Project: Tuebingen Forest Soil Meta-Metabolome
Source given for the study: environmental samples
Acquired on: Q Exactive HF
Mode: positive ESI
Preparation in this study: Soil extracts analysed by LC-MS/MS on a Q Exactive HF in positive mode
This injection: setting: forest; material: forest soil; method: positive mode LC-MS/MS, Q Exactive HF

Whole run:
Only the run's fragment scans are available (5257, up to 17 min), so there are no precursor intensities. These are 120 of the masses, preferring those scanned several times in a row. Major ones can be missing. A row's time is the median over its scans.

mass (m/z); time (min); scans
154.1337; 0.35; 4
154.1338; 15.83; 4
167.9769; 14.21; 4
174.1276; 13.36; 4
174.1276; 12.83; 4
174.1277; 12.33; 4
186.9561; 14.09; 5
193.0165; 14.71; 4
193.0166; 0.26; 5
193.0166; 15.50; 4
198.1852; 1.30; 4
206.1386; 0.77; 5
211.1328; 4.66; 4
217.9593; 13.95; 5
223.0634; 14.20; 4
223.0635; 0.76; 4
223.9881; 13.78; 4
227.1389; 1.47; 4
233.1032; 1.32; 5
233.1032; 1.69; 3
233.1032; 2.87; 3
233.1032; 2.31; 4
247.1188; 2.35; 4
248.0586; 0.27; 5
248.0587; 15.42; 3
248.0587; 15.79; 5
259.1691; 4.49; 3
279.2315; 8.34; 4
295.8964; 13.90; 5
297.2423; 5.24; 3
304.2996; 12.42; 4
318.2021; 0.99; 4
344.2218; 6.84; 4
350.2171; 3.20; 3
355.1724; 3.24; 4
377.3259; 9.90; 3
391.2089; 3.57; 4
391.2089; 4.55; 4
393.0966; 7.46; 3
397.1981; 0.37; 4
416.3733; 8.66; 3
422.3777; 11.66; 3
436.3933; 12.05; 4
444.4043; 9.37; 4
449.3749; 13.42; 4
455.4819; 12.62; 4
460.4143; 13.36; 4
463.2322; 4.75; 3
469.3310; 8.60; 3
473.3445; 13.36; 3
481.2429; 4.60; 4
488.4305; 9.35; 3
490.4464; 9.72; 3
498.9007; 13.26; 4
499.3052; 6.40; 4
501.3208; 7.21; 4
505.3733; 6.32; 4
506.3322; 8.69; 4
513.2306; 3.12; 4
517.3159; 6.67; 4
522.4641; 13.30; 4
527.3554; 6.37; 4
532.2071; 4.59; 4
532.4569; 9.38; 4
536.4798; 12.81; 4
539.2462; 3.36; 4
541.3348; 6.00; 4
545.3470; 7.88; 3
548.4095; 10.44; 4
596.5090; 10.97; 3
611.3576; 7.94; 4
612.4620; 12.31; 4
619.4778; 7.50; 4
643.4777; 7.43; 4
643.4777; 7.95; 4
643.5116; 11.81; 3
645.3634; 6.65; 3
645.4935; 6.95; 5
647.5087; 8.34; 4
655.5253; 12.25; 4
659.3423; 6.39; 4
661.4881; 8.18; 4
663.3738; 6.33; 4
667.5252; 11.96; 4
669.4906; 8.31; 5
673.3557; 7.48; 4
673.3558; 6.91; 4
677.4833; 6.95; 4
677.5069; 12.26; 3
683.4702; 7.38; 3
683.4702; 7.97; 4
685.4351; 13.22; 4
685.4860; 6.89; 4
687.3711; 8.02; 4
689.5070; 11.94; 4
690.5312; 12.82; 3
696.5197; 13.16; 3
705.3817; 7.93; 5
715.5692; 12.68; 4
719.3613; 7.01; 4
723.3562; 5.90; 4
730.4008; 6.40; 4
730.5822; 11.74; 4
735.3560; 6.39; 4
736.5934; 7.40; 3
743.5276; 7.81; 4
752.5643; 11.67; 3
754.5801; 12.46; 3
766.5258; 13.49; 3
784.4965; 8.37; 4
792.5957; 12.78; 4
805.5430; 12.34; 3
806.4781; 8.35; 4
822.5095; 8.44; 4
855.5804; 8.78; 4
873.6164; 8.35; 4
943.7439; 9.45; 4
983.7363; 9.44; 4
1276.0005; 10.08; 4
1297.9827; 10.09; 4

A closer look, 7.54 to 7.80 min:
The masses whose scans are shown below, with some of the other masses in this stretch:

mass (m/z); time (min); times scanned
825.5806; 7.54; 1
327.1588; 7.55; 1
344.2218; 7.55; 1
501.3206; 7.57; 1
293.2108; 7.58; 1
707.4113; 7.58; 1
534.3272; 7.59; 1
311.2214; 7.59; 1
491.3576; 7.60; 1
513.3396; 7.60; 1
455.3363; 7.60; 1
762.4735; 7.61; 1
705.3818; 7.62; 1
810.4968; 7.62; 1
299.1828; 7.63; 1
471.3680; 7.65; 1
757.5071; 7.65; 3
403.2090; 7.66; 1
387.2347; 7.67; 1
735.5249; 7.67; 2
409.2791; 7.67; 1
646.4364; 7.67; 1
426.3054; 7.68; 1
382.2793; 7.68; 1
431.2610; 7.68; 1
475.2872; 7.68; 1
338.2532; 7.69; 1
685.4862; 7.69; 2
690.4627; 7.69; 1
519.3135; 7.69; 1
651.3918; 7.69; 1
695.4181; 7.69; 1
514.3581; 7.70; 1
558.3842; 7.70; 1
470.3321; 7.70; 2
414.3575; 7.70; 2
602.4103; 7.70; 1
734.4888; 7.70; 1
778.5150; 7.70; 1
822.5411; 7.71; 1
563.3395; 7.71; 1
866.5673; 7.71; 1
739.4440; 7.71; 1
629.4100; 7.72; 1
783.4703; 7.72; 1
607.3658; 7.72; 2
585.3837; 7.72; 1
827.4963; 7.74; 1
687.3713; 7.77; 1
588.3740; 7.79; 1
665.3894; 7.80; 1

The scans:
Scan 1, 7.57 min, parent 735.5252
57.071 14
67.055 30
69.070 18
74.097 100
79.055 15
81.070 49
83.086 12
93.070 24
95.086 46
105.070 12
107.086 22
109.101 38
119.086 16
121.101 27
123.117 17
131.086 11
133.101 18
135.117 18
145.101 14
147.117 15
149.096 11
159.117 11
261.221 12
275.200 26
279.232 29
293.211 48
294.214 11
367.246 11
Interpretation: By mass alone: 109.101 C8H13+, 107.086 C8H11+, 95.086 C7H11+, 93.070 C7H9+, 81.070 C6H9+.

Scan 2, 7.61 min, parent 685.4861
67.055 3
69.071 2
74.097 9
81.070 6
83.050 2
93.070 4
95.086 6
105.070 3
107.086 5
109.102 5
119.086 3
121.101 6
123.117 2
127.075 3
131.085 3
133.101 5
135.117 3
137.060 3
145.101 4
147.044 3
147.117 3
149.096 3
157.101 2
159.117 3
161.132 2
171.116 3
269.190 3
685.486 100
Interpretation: By mass alone: 109.102 C8H13+, 107.086 C8H11+, 95.086 C7H11+, 93.070 C7H9+, 81.070 C6H9+.

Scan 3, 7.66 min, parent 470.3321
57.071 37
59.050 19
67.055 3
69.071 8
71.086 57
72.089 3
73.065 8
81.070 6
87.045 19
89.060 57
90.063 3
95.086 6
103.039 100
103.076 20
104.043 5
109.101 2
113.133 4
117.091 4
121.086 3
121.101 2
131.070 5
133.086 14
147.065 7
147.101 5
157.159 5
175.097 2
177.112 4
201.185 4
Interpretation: [M+NH4]+ of C22H44O9; a weak lead is CCCCCCCCOCCOCCOCCOCCOCCOCCOCC(=O)O or something close to it. Estimated probability 0.50.
Ranked candidates for C22H44O9 [M+NH4]+: CCCCCCCCOCCOCCOCCOCCOCCOCCOCC(=O)O 41%; not listed 59%

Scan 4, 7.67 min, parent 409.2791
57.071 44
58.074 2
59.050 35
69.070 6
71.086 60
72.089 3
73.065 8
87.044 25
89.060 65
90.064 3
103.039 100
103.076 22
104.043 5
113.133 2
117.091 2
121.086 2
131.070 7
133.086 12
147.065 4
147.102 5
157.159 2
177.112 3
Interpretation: Ion C20H41O8+, likely [M+H]+ of C20H40O8; structure open. Estimated probability 1.00.
Ranked candidates for C20H40O8 [M+H]+: CCCCCCCCOCCOCCOCCOCCOCCOCC(=O)O 26%; not listed 74%

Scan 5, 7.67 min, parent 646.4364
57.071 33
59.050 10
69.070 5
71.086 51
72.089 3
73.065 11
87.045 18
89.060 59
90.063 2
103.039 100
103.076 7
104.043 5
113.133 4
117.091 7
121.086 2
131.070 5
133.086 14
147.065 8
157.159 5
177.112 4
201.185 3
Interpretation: Tentatively CCCCCCCCOCCOCCOCCOCCOCCOCCOCCOCCOCCOCCOCC(=O)O (C30H60O13, [M+NH4]+). Estimated probability 0.64. Likely class: Carboxylic acids and derivatives.
Ranked candidates for C30H60O13 [M+NH4]+: CCCCCCCCOCCOCCOCCOCCOCCOCCOCCOCCOCCOCCOCC(=O)O 64%; not listed 36%

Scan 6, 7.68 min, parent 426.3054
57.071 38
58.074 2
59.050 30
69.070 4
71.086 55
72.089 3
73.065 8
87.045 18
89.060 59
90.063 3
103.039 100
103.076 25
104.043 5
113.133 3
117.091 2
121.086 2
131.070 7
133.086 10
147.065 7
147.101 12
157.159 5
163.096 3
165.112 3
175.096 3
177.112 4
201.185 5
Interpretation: Comes out with scan 4, and together they fit one molecule, C20H40O8, as [M+H]+ there and [M+NH4]+ here. The ion is then C20H44NO8+.
Ranked candidates for C20H40O8 [M+NH4]+: CCCCCCCCOCCOCCOCCOCCOCCOCC(=O)O 44%; not listed 56%

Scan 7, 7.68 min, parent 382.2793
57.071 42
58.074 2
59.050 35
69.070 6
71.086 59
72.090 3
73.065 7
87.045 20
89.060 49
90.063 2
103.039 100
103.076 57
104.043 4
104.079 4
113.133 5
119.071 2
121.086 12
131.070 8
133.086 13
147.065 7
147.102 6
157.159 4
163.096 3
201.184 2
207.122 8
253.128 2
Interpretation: Ion C18H40NO7+, likely [M+NH4]+ of C18H36O7; structure open. Estimated probability 0.94.
Ranked candidates for C18H36O7 [M+NH4]+: 2-[2-[2-[2-(2-octoxyethoxy)ethoxy]ethoxy]ethoxy]acetic acid, CCCCCCCCOCCOCCOCCOCCOCC(=O)O 49%; CCCCOCCOCCOCCOCCOCC(=O)OC(C)(C)C 16%; not listed 35%

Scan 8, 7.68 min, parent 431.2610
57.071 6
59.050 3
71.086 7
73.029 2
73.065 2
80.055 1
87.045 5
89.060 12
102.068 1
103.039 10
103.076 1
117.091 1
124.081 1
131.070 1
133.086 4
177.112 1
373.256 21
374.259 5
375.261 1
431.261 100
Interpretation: Elutes with scan 4, and the two masses fit one molecule, C20H40O8, as [M+H]+ there and [M+Na]+ here. So this ion is probably C20H40NaO8+.

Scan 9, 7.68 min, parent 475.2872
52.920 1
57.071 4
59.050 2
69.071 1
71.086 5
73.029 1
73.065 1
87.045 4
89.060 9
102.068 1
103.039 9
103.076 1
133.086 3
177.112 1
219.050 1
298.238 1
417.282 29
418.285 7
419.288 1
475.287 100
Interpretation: Comes out with scan 3, and the two masses fit one molecule, C22H44O9, as [M+NH4]+ there and [M+Na]+ here. So this ion is probably C22H44NaO9+.

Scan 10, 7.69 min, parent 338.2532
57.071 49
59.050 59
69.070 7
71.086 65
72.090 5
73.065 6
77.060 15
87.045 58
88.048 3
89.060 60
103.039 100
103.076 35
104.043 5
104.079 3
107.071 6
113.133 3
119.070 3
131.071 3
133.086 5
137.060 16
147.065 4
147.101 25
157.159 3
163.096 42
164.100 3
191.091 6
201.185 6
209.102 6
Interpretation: Ion formula probably C16H36NO6+. Estimated probability 0.60.

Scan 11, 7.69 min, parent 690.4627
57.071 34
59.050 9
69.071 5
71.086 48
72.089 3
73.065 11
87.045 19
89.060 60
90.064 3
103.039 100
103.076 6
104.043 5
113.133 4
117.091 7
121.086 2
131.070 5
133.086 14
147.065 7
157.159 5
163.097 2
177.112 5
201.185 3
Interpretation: [M+NH4]+ of C32H64O14, probably CCCCCCCCOCCOCCOCCOCCOCCOCCOCCOCCOCCOCCOCCOCC(=O)O. Estimated probability 0.74. Likely class: Carboxylic acids and derivatives.
Ranked candidates for C32H64O14 [M+NH4]+: CCCCCCCCOCCOCCOCCOCCOCCOCCOCCOCCOCCOCCOCCOCC(=O)O 74%; not listed 26%

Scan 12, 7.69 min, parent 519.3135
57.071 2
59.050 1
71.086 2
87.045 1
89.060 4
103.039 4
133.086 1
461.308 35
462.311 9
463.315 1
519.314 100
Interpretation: Tentatively CCCCCCCCOCCOCCOCCOCCOCCOCCOCCOCC(=O)O (C24H48O10, [M+Na]+). Estimated probability 0.57. Likely class: Carboxylic acids and derivatives.
Ranked candidates for C24H48O10 [M+Na]+: CCCCCCCCOCCOCCOCCOCCOCCOCCOCCOCC(=O)O 57%; not listed 43%

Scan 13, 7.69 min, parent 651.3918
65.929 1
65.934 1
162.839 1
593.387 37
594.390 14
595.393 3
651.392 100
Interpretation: Appears at about the same time as scan 5, and together they fit one molecule, C30H60O13, as [M+NH4]+ there and [M+Na]+ here. The ion is then C30H60NaO13+.

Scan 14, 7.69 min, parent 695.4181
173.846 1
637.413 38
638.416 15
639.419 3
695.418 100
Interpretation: Appears at about the same time as scan 11, and together they fit one molecule, C32H64O14, as [M+NH4]+ there and [M+Na]+ here. Tentatively CCCCCCCCOCCOCCOCCOCCOCCOCCOCCOCCOCCOCCOCCOCC(=O)O (C32H64O14, [M+Na]+). Estimated probability 0.69. Likely class: Carboxylic acids and derivatives. This ion alone may not settle the call.

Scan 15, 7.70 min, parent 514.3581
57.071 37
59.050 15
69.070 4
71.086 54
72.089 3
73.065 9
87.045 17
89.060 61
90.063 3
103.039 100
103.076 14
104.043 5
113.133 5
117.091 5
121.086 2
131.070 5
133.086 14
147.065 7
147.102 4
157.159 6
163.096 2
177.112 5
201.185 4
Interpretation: Comes out with scan 12, and together they fit one molecule, C24H48O10, as [M+Na]+ there and [M+NH4]+ here. That would make the ion C24H52NO10+.
Ranked candidates for C24H48O10 [M+NH4]+: CCCCCCCCOCCOCCOCCOCCOCCOCCOCCOCC(=O)O 52%; not listed 48%

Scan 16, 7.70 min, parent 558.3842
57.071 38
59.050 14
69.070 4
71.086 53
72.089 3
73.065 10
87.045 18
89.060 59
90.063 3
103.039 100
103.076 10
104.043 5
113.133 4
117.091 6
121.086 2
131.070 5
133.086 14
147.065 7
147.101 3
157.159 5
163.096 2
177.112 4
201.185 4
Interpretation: Tentatively CCCCCCCCOCCOCCOCCOCCOCCOCCOCCOCCOCC(=O)O (C26H52O11, [M+NH4]+). Estimated probability 0.52.
Ranked candidates for C26H52O11 [M+NH4]+: CCCCCCCCOCCOCCOCCOCCOCCOCCOCCOCCOCC(=O)O 52%; not listed 48%

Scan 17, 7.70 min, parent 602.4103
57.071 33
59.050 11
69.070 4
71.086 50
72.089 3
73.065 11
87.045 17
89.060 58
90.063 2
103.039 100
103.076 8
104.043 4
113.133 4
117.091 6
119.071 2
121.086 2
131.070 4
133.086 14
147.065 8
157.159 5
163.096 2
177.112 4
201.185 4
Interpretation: Tentatively CCCCCCCCOCCOCCOCCOCCOCCOCCOCCOCCOCCOCC(=O)O (C28H56O12, [M+NH4]+). Estimated probability 0.63. Likely class: Carboxylic acids and derivatives.
Ranked candidates for C28H56O12 [M+NH4]+: CCCCCCCCOCCOCCOCCOCCOCCOCCOCCOCCOCCOCC(=O)O 63%; not listed 37%

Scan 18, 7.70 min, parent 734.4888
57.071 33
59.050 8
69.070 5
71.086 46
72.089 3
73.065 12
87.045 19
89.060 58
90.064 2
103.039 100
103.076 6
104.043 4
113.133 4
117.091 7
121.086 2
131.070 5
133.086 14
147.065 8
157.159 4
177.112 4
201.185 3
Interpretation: Tentatively CCCCCCCCOCCOCCOCCOCCOCCOCCOCCOCCOCCOCCOCCOCCOCC(=O)O (C34H68O15, [M+NH4]+). Estimated probability 0.63. Likely class: Carboxylic acids and derivatives.
Ranked candidates for C34H68O15 [M+NH4]+: CCCCCCCCOCCOCCOCCOCCOCCOCCOCCOCCOCCOCCOCCOCCOCC(=O)O 63%; not listed 37%

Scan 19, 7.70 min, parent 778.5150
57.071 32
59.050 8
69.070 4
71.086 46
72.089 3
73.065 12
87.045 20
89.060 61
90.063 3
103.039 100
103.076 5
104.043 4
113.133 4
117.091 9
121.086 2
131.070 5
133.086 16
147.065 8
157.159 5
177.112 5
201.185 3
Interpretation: Ion formula probably C36H76NO16+. Estimated probability 0.51.

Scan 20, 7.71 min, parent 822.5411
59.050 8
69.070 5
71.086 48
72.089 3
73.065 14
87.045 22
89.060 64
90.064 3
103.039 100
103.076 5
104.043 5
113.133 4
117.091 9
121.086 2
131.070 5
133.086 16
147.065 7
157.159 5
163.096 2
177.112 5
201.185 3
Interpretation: Ion formula probably C38H80NO17+. Estimated probability 0.51.

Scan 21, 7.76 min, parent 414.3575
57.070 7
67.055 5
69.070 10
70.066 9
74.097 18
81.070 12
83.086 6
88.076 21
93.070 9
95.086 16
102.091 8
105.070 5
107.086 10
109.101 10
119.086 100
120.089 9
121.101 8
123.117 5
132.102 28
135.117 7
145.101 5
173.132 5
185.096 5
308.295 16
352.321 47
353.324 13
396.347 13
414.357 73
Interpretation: The ion is C24H48NO4+. Estimated probability 0.99.

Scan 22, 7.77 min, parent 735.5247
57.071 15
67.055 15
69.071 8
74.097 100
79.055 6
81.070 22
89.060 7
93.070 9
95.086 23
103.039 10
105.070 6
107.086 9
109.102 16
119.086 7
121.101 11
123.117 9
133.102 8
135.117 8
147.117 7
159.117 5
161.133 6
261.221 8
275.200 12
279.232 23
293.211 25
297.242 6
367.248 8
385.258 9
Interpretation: By mass alone: 109.102 C8H13+, 107.086 C8H11+, 103.039 C4H7O3+, 95.086 C7H11+, 93.070 C7H9+.

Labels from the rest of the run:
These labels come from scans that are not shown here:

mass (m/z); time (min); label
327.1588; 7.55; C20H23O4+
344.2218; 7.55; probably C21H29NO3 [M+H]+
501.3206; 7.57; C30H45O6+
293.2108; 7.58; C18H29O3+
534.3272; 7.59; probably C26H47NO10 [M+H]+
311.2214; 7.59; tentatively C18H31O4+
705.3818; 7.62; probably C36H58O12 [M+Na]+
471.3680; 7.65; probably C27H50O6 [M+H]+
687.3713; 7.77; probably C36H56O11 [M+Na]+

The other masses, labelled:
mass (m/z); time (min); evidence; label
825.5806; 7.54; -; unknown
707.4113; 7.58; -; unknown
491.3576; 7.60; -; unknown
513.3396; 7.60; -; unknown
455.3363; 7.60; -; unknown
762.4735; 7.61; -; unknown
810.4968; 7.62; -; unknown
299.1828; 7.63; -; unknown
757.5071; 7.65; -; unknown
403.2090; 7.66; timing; probably [M+K]+ of the molecule that gives 382.2793 (C18H36O7)
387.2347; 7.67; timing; probably [M+Na]+ of the molecule that gives 382.2793 (C18H36O7)
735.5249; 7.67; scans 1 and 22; unknown
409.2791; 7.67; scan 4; probably C20H40O8 [M+H]+
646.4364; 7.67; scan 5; tentatively CCCCCCCCOCCOCCOCCOCCOCCOCCOCCOCCOCCOCCOCC(=O)O, C30H60O13 [M+NH4]+, usually a lab contaminant
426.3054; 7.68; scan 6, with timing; probably [M+NH4]+ of the molecule that gives 409.2791 (C20H40O8)
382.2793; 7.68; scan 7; probably C18H36O7 [M+NH4]+
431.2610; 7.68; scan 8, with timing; probably [M+Na]+ of the molecule that gives 409.2791 (C20H40O8)
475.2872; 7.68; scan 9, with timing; probably [M+Na]+ of the molecule that gives 470.3321 (tentatively CCCCCCCCOCCOCCOCCOCCOCCOCCOCC(=O)O or an isomer), usually a lab contaminant
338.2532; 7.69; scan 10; tentatively C16H36NO6+
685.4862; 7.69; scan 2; unknown
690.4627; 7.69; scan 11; likely CCCCCCCCOCCOCCOCCOCCOCCOCCOCCOCCOCCOCCOCCOCC(=O)O, C32H64O14 [M+NH4]+, usually a lab contaminant
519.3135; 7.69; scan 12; tentatively CCCCCCCCOCCOCCOCCOCCOCCOCCOCCOCC(=O)O, C24H48O10 [M+Na]+, usually a lab contaminant
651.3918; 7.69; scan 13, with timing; probably [M+Na]+ of the molecule that gives 646.4364 (C30H60O13), usually a lab contaminant
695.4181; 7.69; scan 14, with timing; probably [M+Na]+ of the molecule that gives 690.4627 (C32H64O14), usually a lab contaminant
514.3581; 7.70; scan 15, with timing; probably [M+NH4]+ of the molecule that gives 519.3135 (tentatively CCCCCCCCOCCOCCOCCOCCOCCOCCOCCOCC(=O)O), usually a lab contaminant
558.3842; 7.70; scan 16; tentatively CCCCCCCCOCCOCCOCCOCCOCCOCCOCCOCCOCC(=O)O, C26H52O11 [M+NH4]+, usually a lab contaminant
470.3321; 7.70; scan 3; tentatively CCCCCCCCOCCOCCOCCOCCOCCOCCOCC(=O)O or an isomer, C22H44O9 [M+NH4]+, usually a lab contaminant
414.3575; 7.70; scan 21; C24H48NO4+
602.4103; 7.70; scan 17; tentatively CCCCCCCCOCCOCCOCCOCCOCCOCCOCCOCCOCCOCC(=O)O, C28H56O12 [M+NH4]+, usually a lab contaminant
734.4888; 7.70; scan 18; tentatively CCCCCCCCOCCOCCOCCOCCOCCOCCOCCOCCOCCOCCOCCOCCOCC(=O)O, C34H68O15 [M+NH4]+, usually a lab contaminant
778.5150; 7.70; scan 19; tentatively C36H76NO16+
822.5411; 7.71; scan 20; tentatively C38H80NO17+
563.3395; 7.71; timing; probably [M+Na]+ of the molecule that gives 558.3842 (tentatively CCCCCCCCOCCOCCOCCOCCOCCOCCOCCOCCOCC(=O)O), usually a lab contaminant
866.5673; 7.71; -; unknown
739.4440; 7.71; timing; probably [M+Na]+ of the molecule that gives 734.4888 (C34H68O15), usually a lab contaminant
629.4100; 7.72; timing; probably [M+H]+ of the molecule that gives 646.4364 (C30H60O13), usually a lab contaminant
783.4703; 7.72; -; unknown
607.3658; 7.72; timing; probably [M+Na]+ of the molecule that gives 602.4103 (tentatively CCCCCCCCOCCOCCOCCOCCOCCOCCOCCOCCOCCOCC(=O)O), usually a lab contaminant
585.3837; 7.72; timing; probably [M+H]+ of the molecule that gives 602.4103 (tentatively CCCCCCCCOCCOCCOCCOCCOCCOCCOCCOCCOCCOCC(=O)O), usually a lab contaminant
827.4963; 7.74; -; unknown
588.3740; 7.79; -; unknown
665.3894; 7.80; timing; probably [M+H]+ of the molecule that gives 687.3713 (C36H56O11)

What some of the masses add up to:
- At 7.67 min, 3 masses probably come from one molecule, C20H40O8: 409.2791 [M+H]+, 431.2610 [M+Na]+ and 426.3054 [M+NH4]+.
- At 7.67 min, 3 masses probably come from one molecule, tentatively CCCCCCCCOCCOCCOCCOCCOCCOCCOCCOCCOCCOCCOCC(=O)O (C30H60O13), usually a lab contaminant: 646.4364 [M+NH4]+, 629.4100 [M+H]+ and 651.3918 [M+Na]+.
- At 7.68 min, 3 masses probably come from one molecule, C18H36O7: 382.2793 [M+NH4]+, 387.2347 [M+Na]+ and 403.2090 [M+K]+.
- At 7.69 min, 2 masses probably come from one molecule, likely CCCCCCCCOCCOCCOCCOCCOCCOCCOCCOCCOCCOCCOCCOCC(=O)O (C32H64O14), usually a lab contaminant: 690.4627 [M+NH4]+ and 695.4181 [M+Na]+.
- At 7.69 min, 2 masses probably come from one molecule, tentatively CCCCCCCCOCCOCCOCCOCCOCCOCCOCCOCC(=O)O (C24H48O10), usually a lab contaminant: 519.3135 [M+Na]+ and 514.3581 [M+NH4]+.
- At 7.70 min, 2 masses probably come from one molecule, tentatively CCCCCCCCOCCOCCOCCOCCOCCOCCOCCOCCOCC(=O)O (C26H52O11), usually a lab contaminant: 558.3842 [M+NH4]+ and 563.3395 [M+Na]+.
- At 7.70 min, 2 masses probably come from one molecule, tentatively CCCCCCCCOCCOCCOCCOCCOCCOCCOCC(=O)O or an isomer (C22H44O9), usually a lab contaminant: 470.3321 [M+NH4]+ and 475.2872 [M+Na]+.
- At 7.70 min, 3 masses probably come from one molecule, tentatively CCCCCCCCOCCOCCOCCOCCOCCOCCOCCOCCOCCOCC(=O)O (C28H56O12), usually a lab contaminant: 602.4103 [M+NH4]+, 585.3837 [M+H]+ and 607.3658 [M+Na]+.
- At 7.70 min, 2 masses probably come from one molecule, tentatively CCCCCCCCOCCOCCOCCOCCOCCOCCOCCOCCOCCOCCOCCOCCOCC(=O)O (C34H68O15), usually a lab contaminant: 734.4888 [M+NH4]+ and 739.4440 [M+Na]+.
- At 7.77 min, 2 masses probably come from one molecule, C36H56O11: 687.3713 [M+Na]+ and 665.3894 [M+H]+.